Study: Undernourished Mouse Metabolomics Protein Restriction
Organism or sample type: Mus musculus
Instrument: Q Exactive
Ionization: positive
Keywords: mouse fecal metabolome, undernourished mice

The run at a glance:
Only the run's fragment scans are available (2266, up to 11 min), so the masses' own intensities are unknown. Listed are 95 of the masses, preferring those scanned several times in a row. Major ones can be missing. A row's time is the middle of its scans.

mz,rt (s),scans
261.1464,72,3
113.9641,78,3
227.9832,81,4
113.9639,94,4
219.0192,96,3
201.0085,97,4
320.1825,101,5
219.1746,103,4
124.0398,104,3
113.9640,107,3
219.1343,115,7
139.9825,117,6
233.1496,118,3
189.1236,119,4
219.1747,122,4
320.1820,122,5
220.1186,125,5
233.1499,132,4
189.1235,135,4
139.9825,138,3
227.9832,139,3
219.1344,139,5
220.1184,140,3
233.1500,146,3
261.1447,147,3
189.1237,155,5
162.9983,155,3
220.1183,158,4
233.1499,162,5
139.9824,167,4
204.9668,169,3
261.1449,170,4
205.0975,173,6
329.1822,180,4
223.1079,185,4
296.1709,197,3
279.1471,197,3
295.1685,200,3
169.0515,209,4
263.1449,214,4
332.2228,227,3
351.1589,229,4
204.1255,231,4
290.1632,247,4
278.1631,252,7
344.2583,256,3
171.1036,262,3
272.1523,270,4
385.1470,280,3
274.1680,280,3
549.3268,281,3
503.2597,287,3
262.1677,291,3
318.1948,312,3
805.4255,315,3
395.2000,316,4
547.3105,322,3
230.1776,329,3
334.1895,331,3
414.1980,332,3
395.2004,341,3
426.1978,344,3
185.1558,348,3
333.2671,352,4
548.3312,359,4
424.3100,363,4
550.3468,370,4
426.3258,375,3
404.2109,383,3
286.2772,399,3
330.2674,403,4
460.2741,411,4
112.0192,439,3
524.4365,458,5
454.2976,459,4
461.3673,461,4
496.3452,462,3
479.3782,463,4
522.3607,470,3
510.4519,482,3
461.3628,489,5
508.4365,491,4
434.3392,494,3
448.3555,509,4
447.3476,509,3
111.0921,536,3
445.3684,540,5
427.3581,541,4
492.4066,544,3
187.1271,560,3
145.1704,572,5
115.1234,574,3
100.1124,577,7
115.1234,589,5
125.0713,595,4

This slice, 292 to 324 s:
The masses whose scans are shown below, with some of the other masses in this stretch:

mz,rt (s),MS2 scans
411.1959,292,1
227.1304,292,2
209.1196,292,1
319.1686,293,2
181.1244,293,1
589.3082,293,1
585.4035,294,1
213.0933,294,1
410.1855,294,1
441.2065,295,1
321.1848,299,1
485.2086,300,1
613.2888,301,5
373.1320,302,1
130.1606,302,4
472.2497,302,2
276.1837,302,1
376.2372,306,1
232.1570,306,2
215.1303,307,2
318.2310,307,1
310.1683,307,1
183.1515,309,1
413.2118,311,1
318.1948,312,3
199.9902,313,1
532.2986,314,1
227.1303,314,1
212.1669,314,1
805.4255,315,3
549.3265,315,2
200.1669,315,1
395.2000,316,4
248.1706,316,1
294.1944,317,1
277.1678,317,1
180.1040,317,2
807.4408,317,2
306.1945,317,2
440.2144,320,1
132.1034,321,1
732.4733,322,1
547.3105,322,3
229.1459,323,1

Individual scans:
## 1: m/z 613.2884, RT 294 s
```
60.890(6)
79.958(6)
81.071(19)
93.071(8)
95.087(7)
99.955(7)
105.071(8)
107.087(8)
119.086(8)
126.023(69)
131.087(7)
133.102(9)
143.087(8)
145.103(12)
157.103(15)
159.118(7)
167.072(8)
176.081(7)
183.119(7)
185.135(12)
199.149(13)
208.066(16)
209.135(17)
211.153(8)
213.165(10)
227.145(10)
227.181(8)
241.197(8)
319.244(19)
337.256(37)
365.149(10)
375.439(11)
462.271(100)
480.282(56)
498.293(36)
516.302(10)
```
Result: [M+NH4]+ of C26H45NO10S2; a weak lead is 3-Sulfocholyltaurine, CC(CCC(=O)NCCS(=O)(=O)O)C1CCC2C3C(O)CC4CC(OS(=O)(=O)O)CCC4(C)C3CC(O)C12C or something close to it. Likely class: Steroids and steroid derivatives.
Possible structures for C26H45NO10S2 [M+NH4]+ (probability):
- 3-Sulfocholyltaurine, CC(CCC(=O)NCCS(=O)(=O)O)C1CCC2C3C(O)CC4CC(OS(=O)(=O)O)CCC4(C)C3CC(O)C12C: 0.26
- CC(CCC(=O)NCCS(=O)(=O)O)C1CCC2C3C(OS(=O)(=O)O)CC4CC(O)CCC4(C)C3CC(O)C12C: 0.16
- something else: 0.58
Peak assignments:
- 516.302: C26H46NO7S+ (loss of H3NO3S)
- 498.293: C23H48NO6S2+ (loss of C3HNO4)
- 213.165: C16H21+
- 211.153: C13H23S+
- 208.066: C7H14NO4S+
- 199.149: C15H19+
- 167.072: C9H11O3+
- 159.118: C12H15+
- 157.103: C12H13+
- 145.103: C11H13+
- 143.087: C11H11+
- 133.102: C10H13+
- 131.087: C10H11+
- 126.023: C2H8NO3S+
- 119.086: C9H11+
- 107.087: C8H11+
- 105.071: C8H9+
- 95.087: C7H11+
- 93.071: C7H9+
- 81.071: C6H9+

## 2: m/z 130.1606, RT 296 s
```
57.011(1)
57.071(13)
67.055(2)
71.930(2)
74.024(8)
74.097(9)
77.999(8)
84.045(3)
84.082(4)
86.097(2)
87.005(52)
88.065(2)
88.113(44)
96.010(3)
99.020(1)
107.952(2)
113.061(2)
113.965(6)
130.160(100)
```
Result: Ion formula C8H20N+; adduct and structure open. This scan alone may not settle the call.

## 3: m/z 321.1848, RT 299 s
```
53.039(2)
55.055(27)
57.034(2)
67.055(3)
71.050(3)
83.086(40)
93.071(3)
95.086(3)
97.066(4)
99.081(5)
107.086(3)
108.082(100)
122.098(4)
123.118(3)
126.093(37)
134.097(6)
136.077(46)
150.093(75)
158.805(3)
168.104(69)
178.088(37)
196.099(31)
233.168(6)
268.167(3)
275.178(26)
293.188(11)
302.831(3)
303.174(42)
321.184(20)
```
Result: Ion C17H25N2O4+, likely [M+H]+ of C17H24N2O4; structure open. This scan alone may not settle the call.
Peak assignments:
- 321.184: precursor
- 303.174: C17H23N2O3+ (loss of H2O)
- 293.188: C16H25N2O3+ (loss of CO)
- 275.178: C16H23N2O2+ (loss of CH2O2)
- 233.168: C14H21N2O+ (loss of C3H4O3)
- 196.099: C10H14NO3+ (loss of C7H11NO)
- 178.088: C10H12NO2+ (loss of C7H13NO2)
- 168.104: C9H14NO2+ (loss of C8H11NO2)
- 150.093: C9H12NO+ (loss of C8H13NO3)
- 136.077: C8H10NO+ (loss of C9H15NO3)
- 134.097: C9H12N+ (loss of C8H13NO4)
- 126.093: C7H12NO+ (loss of C10H13NO3)
- 108.082: C7H10N+
- 99.081: C6H11O+
- 97.066: C6H9O+
- 83.086: C6H11+
- 55.055: C4H7+

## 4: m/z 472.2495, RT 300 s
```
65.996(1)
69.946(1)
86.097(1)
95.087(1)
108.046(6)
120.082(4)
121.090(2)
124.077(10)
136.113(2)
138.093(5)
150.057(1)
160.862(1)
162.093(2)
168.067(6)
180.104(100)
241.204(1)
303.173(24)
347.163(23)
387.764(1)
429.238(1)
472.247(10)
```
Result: Best ion formula, uncertain: C25H34N3O6+. This scan alone may not settle the call.
Peak assignments:
- 472.247: precursor
- 180.104: C10H14NO2+
- 168.067: C8H10NO3+
- 138.093: C8H12NO+
- 124.077: C7H10NO+
- 120.082: C8H10N+
- 108.046: C6H6NO+

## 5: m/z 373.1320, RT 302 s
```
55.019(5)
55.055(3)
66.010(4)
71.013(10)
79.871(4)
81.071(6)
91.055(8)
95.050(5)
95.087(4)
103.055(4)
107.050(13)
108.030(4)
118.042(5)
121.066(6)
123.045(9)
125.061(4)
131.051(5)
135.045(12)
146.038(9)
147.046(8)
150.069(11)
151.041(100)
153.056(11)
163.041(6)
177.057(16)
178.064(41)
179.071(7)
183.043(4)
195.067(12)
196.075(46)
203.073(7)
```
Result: Ion C20H21O7+, likely [M+H]+ of C20H20O7; structure open.
Possible structures for C20H20O7 [M+H]+ (probability):
- COc1cc(C(=O)C(CO)Oc2ccc(C=CC=O)cc2OC)ccc1O (in silico): 0.18
- something else: 0.82
Peak assignments:
- 203.073: C12H11O3+ (loss of C8H10O4)
- 195.067: C10H11O4+ (loss of C10H10O3)
- 179.071: C10H11O3+ (loss of C10H10O4)
- 177.057: C10H9O3+ (loss of C10H12O4)
- 153.056: C8H9O3+
- 151.041: C8H7O3+
- 147.046: C9H7O2+
- 135.045: C8H7O2+
- 131.051: C9H7O+
- 125.061: C7H9O2+
- 123.045: C7H7O2+
- 121.066: C8H9O+
- 107.050: C7H7O+
- 95.087: C7H11+
- 95.050: C6H7O+
- 91.055: C7H7+
- 81.071: C6H9+
- 71.013: C3H3O2+
- 55.019: C3H3O+

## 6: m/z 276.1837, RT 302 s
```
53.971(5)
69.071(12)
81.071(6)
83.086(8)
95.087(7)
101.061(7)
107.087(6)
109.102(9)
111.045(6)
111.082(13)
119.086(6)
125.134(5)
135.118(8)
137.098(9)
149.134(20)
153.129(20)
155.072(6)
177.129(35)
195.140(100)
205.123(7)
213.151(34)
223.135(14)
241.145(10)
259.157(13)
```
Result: Ion C13H26NO5+, likely [M+NH4]+ of C13H22O5; structure open. This scan alone may not settle the call.
Peak assignments:
- 259.157: C13H23O5+ (loss of NH3)
- 241.145: C13H21O4+ (loss of H2O + NH3)
- 223.135: C13H19O3+ (loss of 2 H2O + NH3)
- 213.151: C12H21O3+ (loss of CH5NO2)
- 205.123: C13H17O2+
- 195.140: C12H19O2+
- 177.129: C12H17O+
- 153.129: C10H17O+ (loss of C3H9NO4)
- 149.134: C11H17+
- 137.098: C9H13O+
- 135.118: C10H15+
- 125.134: C9H17+ (loss of C4H9NO5)
- 119.086: C9H11+
- 111.082: C7H11O+ (loss of C6H15NO4)
- 111.045: C6H7O2+
- 109.102: C8H13+ (loss of C5H13NO5)
- 107.087: C8H11+
- 101.061: C5H9O2+ (loss of C8H17NO3)
- 95.087: C7H11+ (loss of C6H15NO5)
- 83.086: C6H11+ (loss of C7H15NO5)
- 81.071: C6H9+ (loss of C7H17NO5)
- 69.071: C5H9+

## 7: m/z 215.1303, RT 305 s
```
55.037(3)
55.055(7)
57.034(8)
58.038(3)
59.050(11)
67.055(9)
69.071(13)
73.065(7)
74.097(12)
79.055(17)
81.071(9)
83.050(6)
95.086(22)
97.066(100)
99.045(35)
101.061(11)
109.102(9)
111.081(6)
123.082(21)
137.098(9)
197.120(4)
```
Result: Best ion formula, uncertain: C11H19O4+. This scan alone may not settle the call.
Peak assignments:
- 197.120: C11H17O3+ (loss of H2O)
- 137.098: C9H13O+ (loss of C2H6O3)
- 123.082: C8H11O+ (loss of C3H8O3)
- 111.081: C7H11O+ (loss of C4H8O3)
- 109.102: C8H13+ (loss of C3H6O4)
- 101.061: C5H9O2+ (loss of C6H10O2)
- 99.045: C5H7O2+ (loss of C6H12O2)
- 97.066: C6H9O+ (loss of C5H10O3)
- 95.086: C7H11+ (loss of C4H8O4)
- 83.050: C5H7O+ (loss of C6H12O3)
- 81.071: C6H9+ (loss of C5H10O4)
- 79.055: C6H7+ (loss of C5H12O4)
- 73.065: C4H9O+ (loss of C7H10O3)
- 69.071: C5H9+ (loss of C6H10O4)
- 67.055: C5H7+ (loss of C6H12O4)
- 59.050: C3H7O+ (loss of C8H12O3)
- 57.034: C3H5O+ (loss of C8H14O3)
- 55.055: C4H7+ (loss of C7H12O4)

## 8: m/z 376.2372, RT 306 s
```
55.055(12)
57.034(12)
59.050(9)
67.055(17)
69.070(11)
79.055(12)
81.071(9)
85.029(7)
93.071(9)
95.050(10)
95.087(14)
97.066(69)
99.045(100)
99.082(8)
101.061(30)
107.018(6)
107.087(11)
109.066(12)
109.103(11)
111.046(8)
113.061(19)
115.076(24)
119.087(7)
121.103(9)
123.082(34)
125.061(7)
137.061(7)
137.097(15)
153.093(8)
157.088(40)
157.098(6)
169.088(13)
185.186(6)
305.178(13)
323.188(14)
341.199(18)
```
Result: Ion C18H34NO7+, likely [M+NH4]+ of C18H30O7; structure open. This scan alone may not settle the call.
Peak assignments:
- 341.199: C18H29O6+ (loss of H2O + NH3)
- 323.188: C18H27O5+ (loss of 2 H2O + NH3)
- 305.178: C18H25O4+
- 169.088: C9H13O3+
- 157.088: C8H13O3+
- 153.093: C9H13O2+
- 137.097: C9H13O+
- 137.061: C8H9O2+
- 125.061: C7H9O2+
- 123.082: C8H11O+
- 121.103: C9H13+
- 119.087: C9H11+
- 115.076: C6H11O2+
- 113.061: C6H9O2+
- 111.046: C6H7O2+
- 109.103: C8H13+
- 109.066: C7H9O+
- 107.087: C8H11+
- 101.061: C5H9O2+
- 99.082: C6H11O+
- 99.045: C5H7O2+
- 97.066: C6H9O+
- 95.087: C7H11+
- 95.050: C6H7O+
- 93.071: C7H9+
- 85.029: C4H5O2+
- 81.071: C6H9+
- 79.055: C6H7+
- 69.070: C5H9+
- 67.055: C5H7+
- 59.050: C3H7O+
- 57.034: C3H5O+
- 55.055: C4H7+

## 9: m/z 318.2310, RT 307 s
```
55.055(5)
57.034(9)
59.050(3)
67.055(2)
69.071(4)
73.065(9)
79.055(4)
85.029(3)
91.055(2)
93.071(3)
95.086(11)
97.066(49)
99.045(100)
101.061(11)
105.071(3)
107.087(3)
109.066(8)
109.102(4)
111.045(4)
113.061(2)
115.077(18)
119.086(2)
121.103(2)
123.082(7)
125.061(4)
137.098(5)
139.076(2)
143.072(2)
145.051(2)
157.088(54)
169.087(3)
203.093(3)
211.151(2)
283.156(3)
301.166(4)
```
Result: Best ion formula, uncertain: C16H32NO5+. This scan alone may not settle the call.
Peak assignments:
- 157.088: C8H13O3+ (loss of C8H19NO2)
- 137.098: C9H13O+
- 123.082: C8H11O+
- 115.077: C6H11O2+
- 111.045: C6H7O2+
- 109.066: C7H9O+
- 101.061: C5H9O2+
- 99.045: C5H7O2+
- 97.066: C6H9O+
- 95.086: C7H11+
- 73.065: C4H9O+
- 69.071: C5H9+
- 57.034: C3H5O+
- 55.055: C4H7+

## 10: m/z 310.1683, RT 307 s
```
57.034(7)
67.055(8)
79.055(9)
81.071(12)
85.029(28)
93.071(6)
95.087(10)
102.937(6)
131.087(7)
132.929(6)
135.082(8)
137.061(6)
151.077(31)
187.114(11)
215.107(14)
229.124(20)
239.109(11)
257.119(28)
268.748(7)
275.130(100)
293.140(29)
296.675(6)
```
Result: Neutral losses: NH3 to 293.140, H2O + NH3 to 275.130. By mass alone: 95.087 C7H11+, 93.071 C7H9+, 81.071 C6H9+, 79.055 C6H7+, 67.055 C5H7+, 57.034 C3H5O+. Ranked ion formulas (unconfirmed): C16H24NO5+, score 0.46; C16H25ClN3O+, score 0.24; C13H28NO5S+, score 0.21. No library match.

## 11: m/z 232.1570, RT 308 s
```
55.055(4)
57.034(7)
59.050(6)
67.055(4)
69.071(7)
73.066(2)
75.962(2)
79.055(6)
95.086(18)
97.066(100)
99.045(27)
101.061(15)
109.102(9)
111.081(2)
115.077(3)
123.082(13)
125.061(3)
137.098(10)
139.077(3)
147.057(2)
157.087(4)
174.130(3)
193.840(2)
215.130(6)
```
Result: Ion C11H22NO4+, likely [M+NH4]+ of C11H18O4; structure open. This scan alone may not settle the call.
Peak assignments:
- 215.130: C11H19O4+ (loss of NH3)
- 157.087: C8H13O3+ (loss of C3H9NO)
- 137.098: C9H13O+
- 123.082: C8H11O+
- 109.102: C8H13+ (loss of C3H9NO4)
- 101.061: C5H9O2+ (loss of C6H13NO2)
- 99.045: C5H7O2+ (loss of C6H15NO2)
- 97.066: C6H9O+ (loss of C5H13NO3)
- 95.086: C7H11+ (loss of C4H11NO4)
- 79.055: C6H7+
- 69.071: C5H9+ (loss of C6H13NO4)
- 67.055: C5H7+ (loss of C6H15NO4)
- 59.050: C3H7O+ (loss of C8H15NO3)
- 57.034: C3H5O+ (loss of C8H17NO3)

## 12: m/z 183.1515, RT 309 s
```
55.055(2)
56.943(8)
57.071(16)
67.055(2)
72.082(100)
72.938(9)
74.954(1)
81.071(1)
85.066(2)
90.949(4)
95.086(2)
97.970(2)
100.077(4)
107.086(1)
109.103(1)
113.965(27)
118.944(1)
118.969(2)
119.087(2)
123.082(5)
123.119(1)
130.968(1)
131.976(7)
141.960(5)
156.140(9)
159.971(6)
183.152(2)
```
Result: Ion C10H19N2O+, likely [M+H]+ of C10H18N2O; structure open. This scan alone may not settle the call.
Peak assignments:
- 156.140: C9H18NO+ (loss of HCN)
- 123.082: C8H11O+ (loss of C2H8N2)
- 72.082: C4H10N+ (loss of C6H9NO)
- 57.071: C4H9+ (loss of C6H10N2O)

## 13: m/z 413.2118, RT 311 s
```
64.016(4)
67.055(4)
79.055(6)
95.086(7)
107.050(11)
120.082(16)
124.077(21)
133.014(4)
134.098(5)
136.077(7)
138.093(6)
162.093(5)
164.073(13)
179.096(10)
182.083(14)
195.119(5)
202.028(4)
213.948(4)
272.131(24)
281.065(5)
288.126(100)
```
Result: By mass alone: 138.093 C8H12NO+, 95.086 C7H11+, 79.055 C6H7+. Ranked ion formulas (unconfirmed): C20H33N2O5S+, score 0.12; C23H30ClN4O+, score 0.08. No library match.

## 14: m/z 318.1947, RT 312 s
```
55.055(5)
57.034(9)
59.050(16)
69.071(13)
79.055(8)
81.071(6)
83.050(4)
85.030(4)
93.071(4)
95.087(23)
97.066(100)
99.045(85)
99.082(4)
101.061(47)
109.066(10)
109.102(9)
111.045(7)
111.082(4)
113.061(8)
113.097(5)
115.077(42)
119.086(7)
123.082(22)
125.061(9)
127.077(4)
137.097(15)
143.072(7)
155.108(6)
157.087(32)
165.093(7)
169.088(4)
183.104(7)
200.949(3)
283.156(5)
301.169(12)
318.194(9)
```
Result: Ion C15H28NO6+, likely [M+NH4]+ of C15H24O6; structure open. This scan alone may not settle the call.
Peak assignments:
- 318.194: precursor
- 301.169: C15H25O6+ (loss of NH3)
- 283.156: C15H23O5+ (loss of H2O + NH3)
- 183.104: C10H15O3+ (loss of C5H13NO3)
- 165.093: C10H13O2+
- 157.087: C8H13O3+ (loss of C7H15NO3)
- 155.108: C9H15O2+ (loss of C6H13NO4)
- 143.072: C7H11O3+ (loss of C8H17NO3)
- 137.097: C9H13O+ (loss of C6H15NO5)
- 125.061: C7H9O2+ (loss of C8H19NO4)
- 123.082: C8H11O+ (loss of C7H17NO5)
- 119.086: C9H11+
- 115.077: C6H11O2+
- 113.097: C7H13O+
- 113.061: C6H9O2+
- 111.082: C7H11O+
- 111.045: C6H7O2+
- 109.102: C8H13+
- 109.066: C7H9O+
- 101.061: C5H9O2+
- 99.045: C5H7O2+
- 97.066: C6H9O+
- 95.087: C7H11+
- 85.030: C4H5O2+
- 81.071: C6H9+
- 79.055: C6H7+
- 69.071: C5H9+
- 59.050: C3H7O+
- 57.034: C3H5O+
- 55.055: C4H7+

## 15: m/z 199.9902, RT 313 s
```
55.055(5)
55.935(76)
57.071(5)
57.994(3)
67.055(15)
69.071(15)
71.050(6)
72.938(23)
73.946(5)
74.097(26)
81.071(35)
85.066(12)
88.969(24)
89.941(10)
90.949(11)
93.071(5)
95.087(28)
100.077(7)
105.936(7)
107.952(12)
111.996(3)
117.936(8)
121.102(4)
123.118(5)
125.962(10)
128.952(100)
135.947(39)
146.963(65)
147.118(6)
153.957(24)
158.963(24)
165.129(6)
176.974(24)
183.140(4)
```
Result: Reads as inorganic or metal-containing ion.

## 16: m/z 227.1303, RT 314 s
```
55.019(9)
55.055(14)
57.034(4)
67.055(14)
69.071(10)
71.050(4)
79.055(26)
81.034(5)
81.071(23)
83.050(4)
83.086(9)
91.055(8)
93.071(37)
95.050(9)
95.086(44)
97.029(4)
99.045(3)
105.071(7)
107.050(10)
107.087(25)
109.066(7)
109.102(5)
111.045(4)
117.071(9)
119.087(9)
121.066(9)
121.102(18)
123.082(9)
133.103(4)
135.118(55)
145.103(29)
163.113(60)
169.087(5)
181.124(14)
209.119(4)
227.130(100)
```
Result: Ion C12H19O4+, likely [M+H]+ of C12H18O4; structure open. This scan alone may not settle the call.
Peak assignments:
- 227.130: precursor
- 209.119: C12H17O3+ (loss of H2O)
- 181.124: C11H17O2+ (loss of CH2O2)
- 169.087: C9H13O3+ (loss of C3H6O)
- 163.113: C11H15O+ (loss of CH2O2 + H2O)
- 145.103: C11H13+
- 135.118: C10H15+ (loss of C2H4O4)
- 133.103: C10H13+ (loss of C2H6O4)
- 123.082: C8H11O+ (loss of C4H8O3)
- 121.102: C9H13+ (loss of C3H6O4)
- 121.066: C8H9O+ (loss of C4H10O3)
- 119.087: C9H11+ (loss of C3H8O4)
- 117.071: C9H9+
- 111.045: C6H7O2+ (loss of C6H12O2)
- 109.102: C8H13+ (loss of C4H6O4)
- 109.066: C7H9O+ (loss of C5H10O3)
- 107.087: C8H11+ (loss of C4H8O4)
- 107.050: C7H7O+ (loss of C5H12O3)
- 105.071: C8H9+ (loss of C4H10O4)
- 99.045: C5H7O2+ (loss of C7H12O2)
- 97.029: C5H5O2+ (loss of C7H14O2)
- 95.086: C7H11+ (loss of C5H8O4)
- 95.050: C6H7O+ (loss of C6H12O3)
- 93.071: C7H9+ (loss of C5H10O4)
- 91.055: C7H7+ (loss of C5H12O4)
- 83.086: C6H11+ (loss of C6H8O4)
- 83.050: C5H7O+ (loss of C7H12O3)
- 81.071: C6H9+ (loss of C6H10O4)
- 81.034: C5H5O+ (loss of C7H14O3)
- 79.055: C6H7+ (loss of C6H12O4)
- 71.050: C4H7O+ (loss of C8H12O3)
- 69.071: C5H9+ (loss of C7H10O4)
- 67.055: C5H7+ (loss of C7H12O4)
- 57.034: C3H5O+ (loss of C9H14O3)
- 55.055: C4H7+ (loss of C8H12O4)
- 55.019: C3H3O+ (loss of C9H16O3)

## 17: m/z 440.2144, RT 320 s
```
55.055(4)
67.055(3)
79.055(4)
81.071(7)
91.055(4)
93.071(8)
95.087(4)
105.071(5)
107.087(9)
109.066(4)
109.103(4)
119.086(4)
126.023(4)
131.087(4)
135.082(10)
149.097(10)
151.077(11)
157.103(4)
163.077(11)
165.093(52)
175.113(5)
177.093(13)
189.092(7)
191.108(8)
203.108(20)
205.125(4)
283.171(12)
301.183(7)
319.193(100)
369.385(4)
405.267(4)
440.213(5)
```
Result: By mass alone: 107.087 C8H11+, 93.071 C7H9+, 81.071 C6H9+. No confident formula. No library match.

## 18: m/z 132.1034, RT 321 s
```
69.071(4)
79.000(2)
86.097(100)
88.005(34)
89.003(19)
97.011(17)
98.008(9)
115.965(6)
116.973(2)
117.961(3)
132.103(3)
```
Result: Ion C6H14NO2+, likely [M+H]+ of C6H13NO2; structure open. Likely class: Carboxylic acids and derivatives. This scan alone may not settle the call.
Possible structures for C6H13NO2 [M+H]+ (probability):
- Leucine, CC(C)CC(N)C(=O)O: 0.11
- Isoleucine, CCC(C)C(N)C(=O)O: 0.05
- Norleucine, CCCCC(N)C(=O)O: 0.03
- something else: 0.81
Peak assignments:
- 132.103: precursor
- 86.097: C5H12N+ (loss of CH2O2)
- 69.071: C5H9+ (loss of CH5NO2)

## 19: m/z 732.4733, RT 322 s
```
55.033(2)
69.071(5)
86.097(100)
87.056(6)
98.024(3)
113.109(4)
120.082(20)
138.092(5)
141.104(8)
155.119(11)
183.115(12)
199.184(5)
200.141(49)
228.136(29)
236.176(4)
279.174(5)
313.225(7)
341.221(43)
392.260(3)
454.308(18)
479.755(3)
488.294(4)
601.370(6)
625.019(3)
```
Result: Ion C37H62N7O8+, likely [M+H]+ of C37H61N7O8; structure open. This scan alone may not settle the call.
Peak assignments:
- 279.174: C20H23O+
- 228.136: C10H18N3O3+
- 183.115: C9H15N2O2+
- 155.119: C8H15N2O+
- 141.104: C7H13N2O+
- 138.092: C8H12NO+
- 120.082: C8H10N+
- 87.056: C3H7N2O+
- 86.097: C5H12N+
- 69.071: C5H9+

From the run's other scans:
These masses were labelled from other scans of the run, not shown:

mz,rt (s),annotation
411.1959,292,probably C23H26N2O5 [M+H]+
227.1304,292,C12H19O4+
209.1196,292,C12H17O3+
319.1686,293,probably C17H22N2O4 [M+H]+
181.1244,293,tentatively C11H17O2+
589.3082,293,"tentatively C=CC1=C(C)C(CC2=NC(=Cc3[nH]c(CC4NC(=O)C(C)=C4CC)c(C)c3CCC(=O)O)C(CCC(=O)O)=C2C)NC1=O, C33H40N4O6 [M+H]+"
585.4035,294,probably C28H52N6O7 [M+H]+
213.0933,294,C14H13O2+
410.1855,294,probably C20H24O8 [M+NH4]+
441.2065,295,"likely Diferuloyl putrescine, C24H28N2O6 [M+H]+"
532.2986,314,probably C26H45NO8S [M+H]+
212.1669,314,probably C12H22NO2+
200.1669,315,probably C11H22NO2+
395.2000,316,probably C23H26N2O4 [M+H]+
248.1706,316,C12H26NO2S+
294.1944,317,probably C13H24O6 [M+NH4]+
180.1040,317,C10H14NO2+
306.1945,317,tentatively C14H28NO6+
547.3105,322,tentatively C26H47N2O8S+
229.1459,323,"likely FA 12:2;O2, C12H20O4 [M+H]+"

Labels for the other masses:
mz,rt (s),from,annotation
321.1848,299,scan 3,probably C17H24N2O4 [M+H]+
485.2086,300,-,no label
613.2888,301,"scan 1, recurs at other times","tentatively 3-Sulfocholyltaurine or an isomer, C26H45NO10S2 [M+NH4]+ (perhaps background, or a peak's tail)"
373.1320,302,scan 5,probably C20H20O7 [M+H]+
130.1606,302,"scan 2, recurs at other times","probably C8H20N+ (perhaps background, or a peak's tail)"
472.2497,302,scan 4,tentatively C25H34N3O6+
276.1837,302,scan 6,probably C13H22O5 [M+NH4]+
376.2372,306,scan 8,probably C18H30O7 [M+NH4]+
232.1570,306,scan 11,probably C11H18O4 [M+NH4]+
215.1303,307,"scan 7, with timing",probably [M+H]+ of the molecule that gives 232.1570 (C11H18O4)
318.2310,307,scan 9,tentatively C16H32NO5+
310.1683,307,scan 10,no label
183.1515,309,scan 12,probably C10H18N2O [M+H]+
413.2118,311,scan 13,no label
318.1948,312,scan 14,probably C15H24O6 [M+NH4]+
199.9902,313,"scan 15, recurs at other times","probably an inorganic or metal-containing ion (perhaps background, or a peak's tail)"
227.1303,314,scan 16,probably C12H18O4 [M+H]+
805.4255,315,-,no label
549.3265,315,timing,probably [M+NH4]+ of the molecule that gives 532.2986 (C26H45NO8S)
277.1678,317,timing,probably [M+H]+ of the molecule that gives 294.1944 (C13H24O6)
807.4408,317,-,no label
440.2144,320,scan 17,no label
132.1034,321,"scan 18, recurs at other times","probably C6H13NO2 [M+H]+ (perhaps background, or a peak's tail)"
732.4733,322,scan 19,probably C37H61N7O8 [M+H]+

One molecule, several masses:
- At 306 s, 2 masses probably come from one molecule, C11H18O4: 232.1570 [M+NH4]+ and 215.1303 [M+H]+.
- At 314 s, 2 masses probably come from one molecule, C26H45NO8S: 532.2986 [M+H]+ and 549.3265 [M+NH4]+.
- At 317 s, 2 masses probably come from one molecule, C13H24O6: 294.1944 [M+NH4]+ and 277.1678 [M+H]+.